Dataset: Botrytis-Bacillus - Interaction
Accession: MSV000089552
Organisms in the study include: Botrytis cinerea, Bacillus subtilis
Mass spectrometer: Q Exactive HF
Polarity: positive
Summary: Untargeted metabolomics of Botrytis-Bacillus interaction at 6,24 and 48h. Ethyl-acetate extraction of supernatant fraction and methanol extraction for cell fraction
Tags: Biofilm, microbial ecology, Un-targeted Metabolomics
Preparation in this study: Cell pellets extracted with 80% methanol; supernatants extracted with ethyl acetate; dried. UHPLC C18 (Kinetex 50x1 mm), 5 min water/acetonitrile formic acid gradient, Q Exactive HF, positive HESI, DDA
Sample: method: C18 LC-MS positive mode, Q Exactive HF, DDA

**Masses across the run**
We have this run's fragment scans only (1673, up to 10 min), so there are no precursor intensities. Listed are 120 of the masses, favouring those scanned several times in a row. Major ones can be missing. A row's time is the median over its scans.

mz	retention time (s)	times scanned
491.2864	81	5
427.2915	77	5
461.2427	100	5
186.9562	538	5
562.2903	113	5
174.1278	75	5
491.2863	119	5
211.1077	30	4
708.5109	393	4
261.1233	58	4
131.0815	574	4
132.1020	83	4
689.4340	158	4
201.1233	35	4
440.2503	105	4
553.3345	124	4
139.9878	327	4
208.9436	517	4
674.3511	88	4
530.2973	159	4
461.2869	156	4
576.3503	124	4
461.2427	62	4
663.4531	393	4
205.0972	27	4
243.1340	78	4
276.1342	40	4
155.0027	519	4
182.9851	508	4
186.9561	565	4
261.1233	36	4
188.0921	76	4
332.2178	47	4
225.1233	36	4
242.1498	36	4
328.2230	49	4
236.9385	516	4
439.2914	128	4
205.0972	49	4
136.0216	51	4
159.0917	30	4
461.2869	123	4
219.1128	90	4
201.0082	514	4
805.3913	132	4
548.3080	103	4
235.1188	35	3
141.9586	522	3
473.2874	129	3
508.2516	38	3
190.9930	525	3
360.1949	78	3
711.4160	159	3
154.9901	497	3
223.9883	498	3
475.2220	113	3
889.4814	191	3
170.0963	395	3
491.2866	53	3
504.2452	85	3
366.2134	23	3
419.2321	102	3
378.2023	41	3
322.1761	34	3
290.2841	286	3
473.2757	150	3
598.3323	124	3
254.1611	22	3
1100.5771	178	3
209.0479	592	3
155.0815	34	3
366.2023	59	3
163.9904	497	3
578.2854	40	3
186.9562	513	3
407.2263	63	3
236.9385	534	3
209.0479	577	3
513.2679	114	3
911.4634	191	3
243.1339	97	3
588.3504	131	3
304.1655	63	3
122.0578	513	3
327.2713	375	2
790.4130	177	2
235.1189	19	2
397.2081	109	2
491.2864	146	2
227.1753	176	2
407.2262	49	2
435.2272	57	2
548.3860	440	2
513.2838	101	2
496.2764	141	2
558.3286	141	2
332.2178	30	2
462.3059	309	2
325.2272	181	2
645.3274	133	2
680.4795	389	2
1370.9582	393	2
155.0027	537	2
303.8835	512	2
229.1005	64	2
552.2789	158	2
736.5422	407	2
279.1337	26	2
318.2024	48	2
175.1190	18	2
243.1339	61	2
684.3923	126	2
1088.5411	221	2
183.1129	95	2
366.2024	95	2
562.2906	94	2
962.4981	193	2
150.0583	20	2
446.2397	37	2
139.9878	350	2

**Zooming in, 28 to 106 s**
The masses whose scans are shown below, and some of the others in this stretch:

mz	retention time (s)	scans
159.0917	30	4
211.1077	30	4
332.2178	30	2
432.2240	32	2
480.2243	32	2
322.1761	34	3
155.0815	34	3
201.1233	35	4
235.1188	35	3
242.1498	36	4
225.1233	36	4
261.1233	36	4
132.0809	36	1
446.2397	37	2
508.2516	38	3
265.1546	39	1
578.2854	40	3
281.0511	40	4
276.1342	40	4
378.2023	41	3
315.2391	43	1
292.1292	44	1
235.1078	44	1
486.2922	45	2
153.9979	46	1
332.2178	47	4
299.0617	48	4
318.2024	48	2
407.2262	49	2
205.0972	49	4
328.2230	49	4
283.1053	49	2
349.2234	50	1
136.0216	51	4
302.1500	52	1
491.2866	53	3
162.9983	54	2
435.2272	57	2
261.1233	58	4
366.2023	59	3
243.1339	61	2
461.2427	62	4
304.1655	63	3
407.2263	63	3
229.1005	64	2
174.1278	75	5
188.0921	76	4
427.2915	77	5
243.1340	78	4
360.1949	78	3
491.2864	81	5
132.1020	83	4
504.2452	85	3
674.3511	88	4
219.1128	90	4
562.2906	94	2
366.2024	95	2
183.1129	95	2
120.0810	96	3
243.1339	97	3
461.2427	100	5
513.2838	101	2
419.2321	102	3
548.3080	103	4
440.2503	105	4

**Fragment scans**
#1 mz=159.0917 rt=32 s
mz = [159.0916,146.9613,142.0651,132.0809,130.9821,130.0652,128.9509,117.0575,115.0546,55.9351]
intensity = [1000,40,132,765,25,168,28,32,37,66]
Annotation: Likely formula C10H10N2 ([M+H]+, ion C10H11N2+).
Chance of each structure for C10H10N2 [M+H]+: 15% 1,2,3,4-tetrahydropyrrolo[2,3-b]indole, c1ccc2c3c([nH]c2c1)NCC3 | 85% other
Annotated peaks: 115.0546 = C9H7+ (CH4N2 lost) | 130.0652 = C9H8N+ (CH3N lost) | 132.0809 = C9H10N+ (HCN lost) | 142.0651 = C10H8N+ (NH3 lost) | 159.0916 = C10H11N2+ (precursor)

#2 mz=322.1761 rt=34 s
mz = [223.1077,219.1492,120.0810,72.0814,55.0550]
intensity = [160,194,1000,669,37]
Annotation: Likely Val-Phe-Gly, CC(C)C(N)C(=O)NC(Cc1ccccc1)C(=O)NCC(=O)O or a close isomer (C16H23N3O4, [M+H]+). Likely class: Polypeptides.
Annotated peaks: 72.0814 = C4H10N+ | 120.0810 = C8H10N+ | 219.1492 = C13H19N2O+ | 223.1077 = C11H15N2O3+ (C5H9NO lost)

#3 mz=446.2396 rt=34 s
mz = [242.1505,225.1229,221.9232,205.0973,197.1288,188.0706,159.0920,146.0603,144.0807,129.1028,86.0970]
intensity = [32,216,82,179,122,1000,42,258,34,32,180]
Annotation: Likely formula C22H31N5O5 ([M+H]+, ion C22H32N5O5+).
Chance of each structure for C22H31N5O5 [M+H]+: 25% CC(C)CC(NC(=O)C(N)CCC(N)=O)C(=O)NC(Cc1c[nH]c2ccccc12)C(=O)O | 6% CCC(C)C(NC(=O)C(N)CCC(N)=O)C(=O)NC(Cc1c[nH]c2ccccc12)C(=O)O | 5% CC(C)CC(N)C(=O)NC(CCC(N)=O)C(=O)NC(Cc1c[nH]c2ccccc12)C(=O)O | 64% other
Annotated peaks: 86.0970 = C5H12N+ | 146.0603 = C9H8NO+ | 159.0920 = C10H11N2+ | 188.0706 = C11H10NO2+ | 197.1288 = C10H17N2O2+ | 205.0973 = C11H13N2O2+ | 225.1229 = C11H17N2O3+

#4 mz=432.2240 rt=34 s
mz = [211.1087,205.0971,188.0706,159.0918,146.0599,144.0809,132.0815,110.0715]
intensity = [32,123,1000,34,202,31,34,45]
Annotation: Tentatively CC(C)CC(NC(=O)C(N)CC(N)=O)C(=O)NC(Cc1c[nH]c2ccccc12)C(=O)O or a related isomer (C21H29N5O5, [M+H]+).
Chance of each structure for C21H29N5O5 [M+H]+: 6% CC(C)CC(NC(=O)C(N)CC(N)=O)C(=O)NC(Cc1c[nH]c2ccccc12)C(=O)O | 6% CCC(C)C(NC(=O)C(N)CC(N)=O)C(=O)NC(Cc1c[nH]c2ccccc12)C(=O)O | 4% CC(C)CC(N)C(=O)NC(CC(N)=O)C(=O)NC(Cc1c[nH]c2ccccc12)C(=O)O | 84% other
Annotated peaks: 110.0715 = C5H8N3+ | 146.0599 = C9H8NO+ | 188.0706 = C11H10NO2+ | 205.0971 = C11H13N2O2+

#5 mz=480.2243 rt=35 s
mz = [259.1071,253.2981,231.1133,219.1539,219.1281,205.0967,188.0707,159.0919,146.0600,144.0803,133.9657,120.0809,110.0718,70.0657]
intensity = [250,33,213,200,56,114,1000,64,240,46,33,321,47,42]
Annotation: Tentatively NC(=O)CCC(N)C(=O)NC(Cc1ccccc1)C(=O)NC(Cc1c[nH]c2ccccc12)C(=O)O or a related isomer (C25H29N5O5, [M+H]+).
Chance of each structure: 41% NC(=O)CCC(N)C(=O)NC(Cc1ccccc1)C(=O)NC(Cc1c[nH]c2ccccc12)C(=O)O as [M+H]+ | 6% O=C(CCC1NC(=O)C(Cc2ccccc2)NC1=O)NC(Cc1c[nH]c2ccccc12)C(=O)O as [M+NH4]+ | 53% other
Annotated peaks: 70.0657 = C4H8N+ | 110.0718 = C5H8N3+ | 120.0809 = C8H10N+ | 144.0803 = C10H10N+ | 146.0600 = C9H8NO+ | 159.0919 = C10H11N2+ | 188.0707 = C11H10NO2+ | 205.0967 = C11H13N2O2+ | 231.1133 = C13H15N2O2+

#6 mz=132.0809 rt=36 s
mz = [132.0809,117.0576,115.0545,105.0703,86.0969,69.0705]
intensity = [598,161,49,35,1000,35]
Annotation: The ion is C9H10N+. Some main peaks are unassigned, so the spectrum may be mixed.

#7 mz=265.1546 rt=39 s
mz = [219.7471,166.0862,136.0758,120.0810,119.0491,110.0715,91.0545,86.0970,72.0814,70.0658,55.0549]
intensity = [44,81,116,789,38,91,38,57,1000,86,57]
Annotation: Tentatively Valylphenylalanine, CC(C)C(N)C(=O)NC(Cc1ccccc1)C(=O)O or a related isomer (C14H20N2O3, [M+H]+).
Annotated peaks: 55.0549 = C4H7+ | 70.0658 = C4H8N+ | 72.0814 = C4H10N+ | 86.0970 = C5H12N+ | 120.0810 = C8H10N+ | 136.0758 = C8H10NO+ | 166.0862 = C9H12NO2+ (C5H9NO lost)

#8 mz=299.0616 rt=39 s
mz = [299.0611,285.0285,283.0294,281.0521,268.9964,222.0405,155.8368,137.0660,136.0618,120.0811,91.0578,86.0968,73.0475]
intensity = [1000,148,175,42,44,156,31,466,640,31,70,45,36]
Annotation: Low-mass fragments fit 136.0618 C5H6N5+, 86.0968 C5H12N+. No formula scored well. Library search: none.

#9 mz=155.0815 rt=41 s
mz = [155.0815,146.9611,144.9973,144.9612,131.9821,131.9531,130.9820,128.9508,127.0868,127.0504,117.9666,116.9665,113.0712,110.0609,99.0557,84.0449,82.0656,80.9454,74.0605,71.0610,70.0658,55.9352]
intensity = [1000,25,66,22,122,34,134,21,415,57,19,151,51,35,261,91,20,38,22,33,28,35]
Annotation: Best ion formula, uncertain: C7H11N2O2+. Possibly formed in the source.
Annotated peaks: 70.0658 = C4H8N+ (C3H3NO2 lost) | 71.0610 = C3H7N2+ (C4H4O2 lost) | 74.0605 = C3H8NO+ (C4H3NO lost) | 82.0656 = C5H8N+ (C2H3NO2 lost) | 84.0449 = C4H6NO+ (C3H5NO lost) | 99.0557 = C4H7N2O+ (C3H4O lost) | 110.0609 = C6H8NO+ (CH3NO lost) | 113.0712 = C5H9N2O+ (C2H2O lost) | 127.0504 = C5H7N2O2+ (C2H4 lost) | 127.0868 = C6H11N2O+ (CO lost) | 155.0815 = C7H11N2O2+ (precursor)

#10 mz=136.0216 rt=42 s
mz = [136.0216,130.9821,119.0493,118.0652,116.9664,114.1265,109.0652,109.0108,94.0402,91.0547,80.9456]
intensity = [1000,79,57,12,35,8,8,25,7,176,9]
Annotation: Best ion formula, uncertain: C7H6NS+.

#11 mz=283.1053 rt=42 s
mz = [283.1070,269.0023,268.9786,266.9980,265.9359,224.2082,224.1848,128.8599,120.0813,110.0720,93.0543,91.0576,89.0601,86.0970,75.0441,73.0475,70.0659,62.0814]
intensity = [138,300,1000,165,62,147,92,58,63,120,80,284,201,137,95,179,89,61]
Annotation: The ion is C14H16N2NaO3+. This ion alone may not settle the call. Some main peaks are unassigned, so the spectrum may be mixed.

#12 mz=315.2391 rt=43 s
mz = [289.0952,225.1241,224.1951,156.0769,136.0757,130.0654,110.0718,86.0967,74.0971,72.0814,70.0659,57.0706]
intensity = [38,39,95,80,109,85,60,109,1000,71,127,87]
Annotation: Low-mass fragments fit 156.0769 C6H10N3O2+, 136.0757 C8H10NO+, 110.0718 C5H8N3+, 86.0967 C5H12N+. No formula scored well. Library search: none.

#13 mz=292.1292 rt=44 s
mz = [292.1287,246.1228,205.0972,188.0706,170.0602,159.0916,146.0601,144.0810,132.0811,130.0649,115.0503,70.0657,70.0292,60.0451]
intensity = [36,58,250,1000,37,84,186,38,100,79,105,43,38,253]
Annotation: Likely NC(CO)C(=O)NC(Cc1c[nH]c2ccccc12)C(=O)O or a close isomer (C14H17N3O4, [M+H]+).
Annotated peaks: 60.0451 = C2H6NO+ | 70.0657 = C4H8N+ | 115.0503 = C4H7N2O2+ | 130.0649 = C9H8N+ | 132.0811 = C9H10N+ | 146.0601 = C9H8NO+ | 159.0916 = C10H11N2+ | 188.0706 = C11H10NO2+ | 205.0972 = C11H13N2O2+ (C3H5NO2 lost) | 292.1287 = C14H18N3O4+ (precursor)

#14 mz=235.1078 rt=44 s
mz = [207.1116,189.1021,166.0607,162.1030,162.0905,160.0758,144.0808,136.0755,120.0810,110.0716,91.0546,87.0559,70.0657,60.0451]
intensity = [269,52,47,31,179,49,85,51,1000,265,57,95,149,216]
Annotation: Tentatively CYCLO(-PHE-SER), O=C1NC(Cc2ccccc2)C(=O)NC1CO or a related isomer (C12H14N2O3, [M+H]+).
Annotated peaks: 60.0451 = C2H6NO+ | 70.0657 = C4H8N+ | 87.0559 = C3H7N2O+ | 91.0546 = C7H7+ | 120.0810 = C8H10N+ | 136.0755 = C8H10NO+ (C4H5NO2 lost) | 144.0808 = C10H10N+ (C2H5NO3 lost) | 160.0758 = C10H10NO+ (C2H5NO2 lost) | 189.1021 = C11H13N2O+ (CH2O2 lost)

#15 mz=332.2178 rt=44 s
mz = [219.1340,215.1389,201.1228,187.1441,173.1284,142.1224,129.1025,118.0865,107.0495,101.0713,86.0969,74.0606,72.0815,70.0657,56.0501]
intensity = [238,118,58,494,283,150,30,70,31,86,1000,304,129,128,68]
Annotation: Tentatively Ile-Thr-Val, CCC(C)C(N)C(=O)NC(C(=O)NC(C(=O)O)C(C)C)C(C)O or a related isomer (C15H29N3O5, [M+H]+). Likely class: Polypeptides.
Chance of each structure for C15H29N3O5 [M+H]+: 41% Ile-Thr-Val, CCC(C)C(N)C(=O)NC(C(=O)NC(C(=O)O)C(C)C)C(C)O | 7% Leu-Thr-Val, CC(C)CC(N)C(=O)NC(C(=O)NC(C(=O)O)C(C)C)C(C)O | 52% other
Annotated peaks: 56.0501 = C3H6N+ | 70.0657 = C4H8N+ | 72.0815 = C4H10N+ | 74.0606 = C3H8NO+ | 86.0969 = C5H12N+ | 101.0713 = C4H9N2O+ | 118.0865 = C5H12NO2+ | 142.1224 = C8H16NO+ | 173.1284 = C8H17N2O2+ | 187.1441 = C9H19N2O2+ | 201.1228 = C9H17N2O3+ | 215.1389 = C10H19N2O3+ | 219.1340 = C9H19N2O4+

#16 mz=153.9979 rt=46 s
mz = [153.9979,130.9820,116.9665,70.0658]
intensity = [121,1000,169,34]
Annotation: Likely inorganic or metal-containing ion.

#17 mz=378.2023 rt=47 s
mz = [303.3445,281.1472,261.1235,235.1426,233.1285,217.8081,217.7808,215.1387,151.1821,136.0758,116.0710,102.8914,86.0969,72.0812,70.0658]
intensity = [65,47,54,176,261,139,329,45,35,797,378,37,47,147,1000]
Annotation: Tentatively Pro-Tyr-Val, CC(C)C(NC(=O)C(Cc1ccc(O)cc1)NC(=O)C1CCCN1)C(=O)O or a related isomer (C19H27N3O5, [M+H]+).
Chance of each structure for C19H27N3O5 [M+H]+: 20% Pro-Tyr-Val, CC(C)C(NC(=O)C(Cc1ccc(O)cc1)NC(=O)C1CCCN1)C(=O)O | 7% Val-Tyr-Pro, CC(C)C(N)C(=O)NC(Cc1ccc(O)cc1)C(=O)N1CCCC1C(=O)O | 6% Tyr-Val-Pro, CC(C)C(NC(=O)C(N)Cc1ccc(O)cc1)C(=O)N1CCCC1C(=O)O | 67% other
Annotated peaks: 70.0658 = C4H8N+ | 72.0812 = C4H10N+ | 86.0969 = C5H12N+ | 116.0710 = C5H10NO2+ | 136.0758 = C8H10NO+ | 215.1387 = C10H19N2O3+ | 233.1285 = C13H17N2O2+ | 261.1235 = C14H17N2O3+

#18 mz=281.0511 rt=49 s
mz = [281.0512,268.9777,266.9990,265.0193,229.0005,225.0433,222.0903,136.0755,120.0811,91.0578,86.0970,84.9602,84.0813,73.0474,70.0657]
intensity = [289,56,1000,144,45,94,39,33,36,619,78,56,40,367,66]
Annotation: Likely siloxane background ion.

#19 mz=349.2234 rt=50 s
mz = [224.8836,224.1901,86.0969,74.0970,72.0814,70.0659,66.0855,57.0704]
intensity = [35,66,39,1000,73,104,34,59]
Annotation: Low-mass fragments fit 74.0970 C4H12N+, 57.0704 C4H9+. Tentative formulas, best first: C18H29N4O3+, score 0.39. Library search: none.

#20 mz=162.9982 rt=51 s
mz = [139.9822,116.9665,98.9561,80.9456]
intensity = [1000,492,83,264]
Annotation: Likely inorganic or metal-containing ion.

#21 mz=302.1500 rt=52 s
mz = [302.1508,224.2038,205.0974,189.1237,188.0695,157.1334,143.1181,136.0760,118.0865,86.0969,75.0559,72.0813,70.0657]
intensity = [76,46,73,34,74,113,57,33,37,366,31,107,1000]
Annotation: Tentatively prolyltryptophan, O=C(O)C(Cc1c[nH]c2ccccc12)NC(=O)C1CCCN1 or a related isomer (C16H19N3O3, [M+H]+). Likely class: Carboxylic acids and derivatives.
Annotated peaks: 70.0657 = C4H8N+ | 72.0813 = C4H10N+ | 86.0969 = C5H12N+ | 143.1181 = C7H15N2O+ | 205.0974 = C11H13N2O2+ (C5H7NO lost) | 302.1508 = C16H20N3O3+ (precursor)

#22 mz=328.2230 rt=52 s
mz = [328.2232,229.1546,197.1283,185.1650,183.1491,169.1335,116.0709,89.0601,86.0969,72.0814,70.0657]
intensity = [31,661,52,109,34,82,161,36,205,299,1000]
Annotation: Tentatively Diprotin B, CC(C)CC(NC(=O)C1CCCN1C(=O)C(N)C(C)C)C(=O)O or a related isomer (C16H29N3O4, [M+H]+).
Chance of each structure for C16H29N3O4 [M+H]+: 30% Diprotin B, CC(C)CC(NC(=O)C1CCCN1C(=O)C(N)C(C)C)C(=O)O | 11% CCC(C)C(NC(=O)C1CCCN1C(=O)C(N)C(C)C)C(=O)O | 59% other
Annotated peaks: 70.0657 = C4H8N+ | 72.0814 = C4H10N+ | 86.0969 = C5H12N+ | 116.0709 = C5H10NO2+ | 169.1335 = C9H17N2O+ | 185.1650 = C10H21N2O+ | 197.1283 = C10H17N2O2+ | 229.1546 = C11H21N2O3+ (C5H9NO lost) | 328.2232 = C16H30N3O4+ (precursor)

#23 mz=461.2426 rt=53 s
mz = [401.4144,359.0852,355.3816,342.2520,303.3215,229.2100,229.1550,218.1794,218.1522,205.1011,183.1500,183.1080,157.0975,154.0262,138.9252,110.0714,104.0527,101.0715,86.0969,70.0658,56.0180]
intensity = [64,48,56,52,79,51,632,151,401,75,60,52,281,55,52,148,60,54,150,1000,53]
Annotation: Best ion formula, uncertain: C20H37N4O6S+.
Annotated peaks: 70.0658 = C4H8N+ | 86.0969 = C5H12N+ | 101.0715 = C4H9N2O+ | 104.0527 = C4H10NS+ | 110.0714 = C5H8N3+ | 157.0975 = C7H13N2O2+ | 183.1500 = C10H19N2O+ | 229.1550 = C11H21N2O3+

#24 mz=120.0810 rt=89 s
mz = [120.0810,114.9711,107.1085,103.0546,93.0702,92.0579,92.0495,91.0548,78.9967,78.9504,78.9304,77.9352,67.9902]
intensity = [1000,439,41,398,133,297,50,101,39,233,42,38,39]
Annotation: The ion is C8H10N+.

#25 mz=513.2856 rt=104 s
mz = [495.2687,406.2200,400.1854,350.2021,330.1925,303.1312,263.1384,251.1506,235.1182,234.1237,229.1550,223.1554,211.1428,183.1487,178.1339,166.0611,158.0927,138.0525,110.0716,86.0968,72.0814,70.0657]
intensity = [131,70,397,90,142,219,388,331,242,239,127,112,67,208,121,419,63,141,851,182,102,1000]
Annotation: Low-mass fragments fit 166.0611 C7H8N3O2+, 158.0927 C6H12N3O2+, 110.0716 C5H8N3+, 86.0968 C5H12N+, 70.0657 C4H8N+. No formula scored well. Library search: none.

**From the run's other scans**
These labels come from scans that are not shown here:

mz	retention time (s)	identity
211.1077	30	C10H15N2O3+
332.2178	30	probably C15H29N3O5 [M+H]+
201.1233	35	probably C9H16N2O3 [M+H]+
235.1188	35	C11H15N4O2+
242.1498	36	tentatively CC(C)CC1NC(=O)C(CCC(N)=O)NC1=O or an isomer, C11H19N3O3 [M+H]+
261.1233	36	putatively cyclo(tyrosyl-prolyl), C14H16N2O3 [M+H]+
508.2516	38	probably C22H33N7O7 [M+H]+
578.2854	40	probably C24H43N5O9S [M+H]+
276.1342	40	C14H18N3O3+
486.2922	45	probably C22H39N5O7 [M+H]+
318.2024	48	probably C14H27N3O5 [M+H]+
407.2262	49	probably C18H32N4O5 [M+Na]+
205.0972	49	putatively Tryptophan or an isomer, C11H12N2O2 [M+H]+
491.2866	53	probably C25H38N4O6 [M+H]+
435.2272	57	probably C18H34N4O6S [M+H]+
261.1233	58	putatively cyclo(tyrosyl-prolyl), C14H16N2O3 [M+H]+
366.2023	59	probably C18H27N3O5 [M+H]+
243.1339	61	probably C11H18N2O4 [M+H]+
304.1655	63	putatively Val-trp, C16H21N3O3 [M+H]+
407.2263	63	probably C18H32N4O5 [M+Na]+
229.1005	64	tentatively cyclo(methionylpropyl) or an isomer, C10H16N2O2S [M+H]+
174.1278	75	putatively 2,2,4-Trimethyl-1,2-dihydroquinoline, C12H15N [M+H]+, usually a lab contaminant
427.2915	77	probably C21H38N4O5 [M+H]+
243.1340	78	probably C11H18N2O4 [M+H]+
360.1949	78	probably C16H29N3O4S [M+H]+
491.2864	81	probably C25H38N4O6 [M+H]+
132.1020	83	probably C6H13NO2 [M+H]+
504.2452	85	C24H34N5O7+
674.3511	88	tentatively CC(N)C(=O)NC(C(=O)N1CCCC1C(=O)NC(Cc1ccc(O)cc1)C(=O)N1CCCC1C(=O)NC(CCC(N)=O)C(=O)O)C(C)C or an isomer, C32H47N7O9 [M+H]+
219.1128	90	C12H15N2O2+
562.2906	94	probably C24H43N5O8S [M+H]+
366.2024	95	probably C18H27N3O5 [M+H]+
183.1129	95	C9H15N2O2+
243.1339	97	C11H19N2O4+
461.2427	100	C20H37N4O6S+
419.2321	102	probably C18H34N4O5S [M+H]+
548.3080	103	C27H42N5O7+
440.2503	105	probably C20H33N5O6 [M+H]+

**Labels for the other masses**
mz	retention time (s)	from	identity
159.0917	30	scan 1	probably C10H10N2 [M+H]+
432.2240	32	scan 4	tentatively CC(C)CC(NC(=O)C(N)CC(N)=O)C(=O)NC(Cc1c[nH]c2ccccc12)C(=O)O or an isomer, C21H29N5O5 [M+H]+
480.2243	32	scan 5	tentatively NC(=O)CCC(N)C(=O)NC(Cc1ccccc1)C(=O)NC(Cc1c[nH]c2ccccc12)C(=O)O or an isomer, C25H29N5O5 [M+H]+
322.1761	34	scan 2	likely Val-Phe-Gly or an isomer, C16H23N3O4 [M+H]+
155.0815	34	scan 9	tentatively C7H11N2O2+
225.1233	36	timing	probably [M+H-NH3]+ of the molecule that gives 242.1498 (tentatively CC(C)CC1NC(=O)C(CCC(N)=O)NC1=O or an isomer)
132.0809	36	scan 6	probably C9H10N+ (the spectrum may be mixed)
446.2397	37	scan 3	probably C22H31N5O5 [M+H]+
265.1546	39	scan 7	tentatively Valylphenylalanine or an isomer, C14H20N2O3 [M+H]+
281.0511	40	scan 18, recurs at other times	probably a siloxane background ion (perhaps background, or a peak's tail)
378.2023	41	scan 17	tentatively Pro-Tyr-Val or an isomer, C19H27N3O5 [M+H]+
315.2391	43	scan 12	unlabelled
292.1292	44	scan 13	likely NC(CO)C(=O)NC(Cc1c[nH]c2ccccc12)C(=O)O or an isomer, C14H17N3O4 [M+H]+
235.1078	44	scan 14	tentatively CYCLO(-PHE-SER) or an isomer, C12H14N2O3 [M+H]+
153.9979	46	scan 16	probably an inorganic or metal-containing ion
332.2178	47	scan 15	tentatively Ile-Thr-Val or an isomer, C15H29N3O5 [M+H]+
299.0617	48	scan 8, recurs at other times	unlabelled (perhaps background, or a peak's tail)
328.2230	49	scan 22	tentatively Diprotin B or an isomer, C16H29N3O4 [M+H]+
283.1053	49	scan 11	probably C14H16N2NaO3+ (the spectrum may be mixed)
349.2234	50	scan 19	unlabelled
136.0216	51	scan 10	tentatively C7H6NS+
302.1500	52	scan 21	tentatively prolyltryptophan or an isomer, C16H19N3O3 [M+H]+
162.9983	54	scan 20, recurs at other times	probably an inorganic or metal-containing ion (perhaps background, or a peak's tail)
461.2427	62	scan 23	tentatively C20H37N4O6S+
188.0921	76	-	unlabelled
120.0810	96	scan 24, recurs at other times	probably C8H10N+ (perhaps background, or a peak's tail)
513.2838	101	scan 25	unlabelled

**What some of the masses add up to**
- At 36 s, 2 masses probably come from one molecule, tentatively CC(C)CC1NC(=O)C(CCC(N)=O)NC1=O or an isomer (C11H19N3O3): 242.1498 [M+H]+ and 225.1233 [M+H-NH3]+.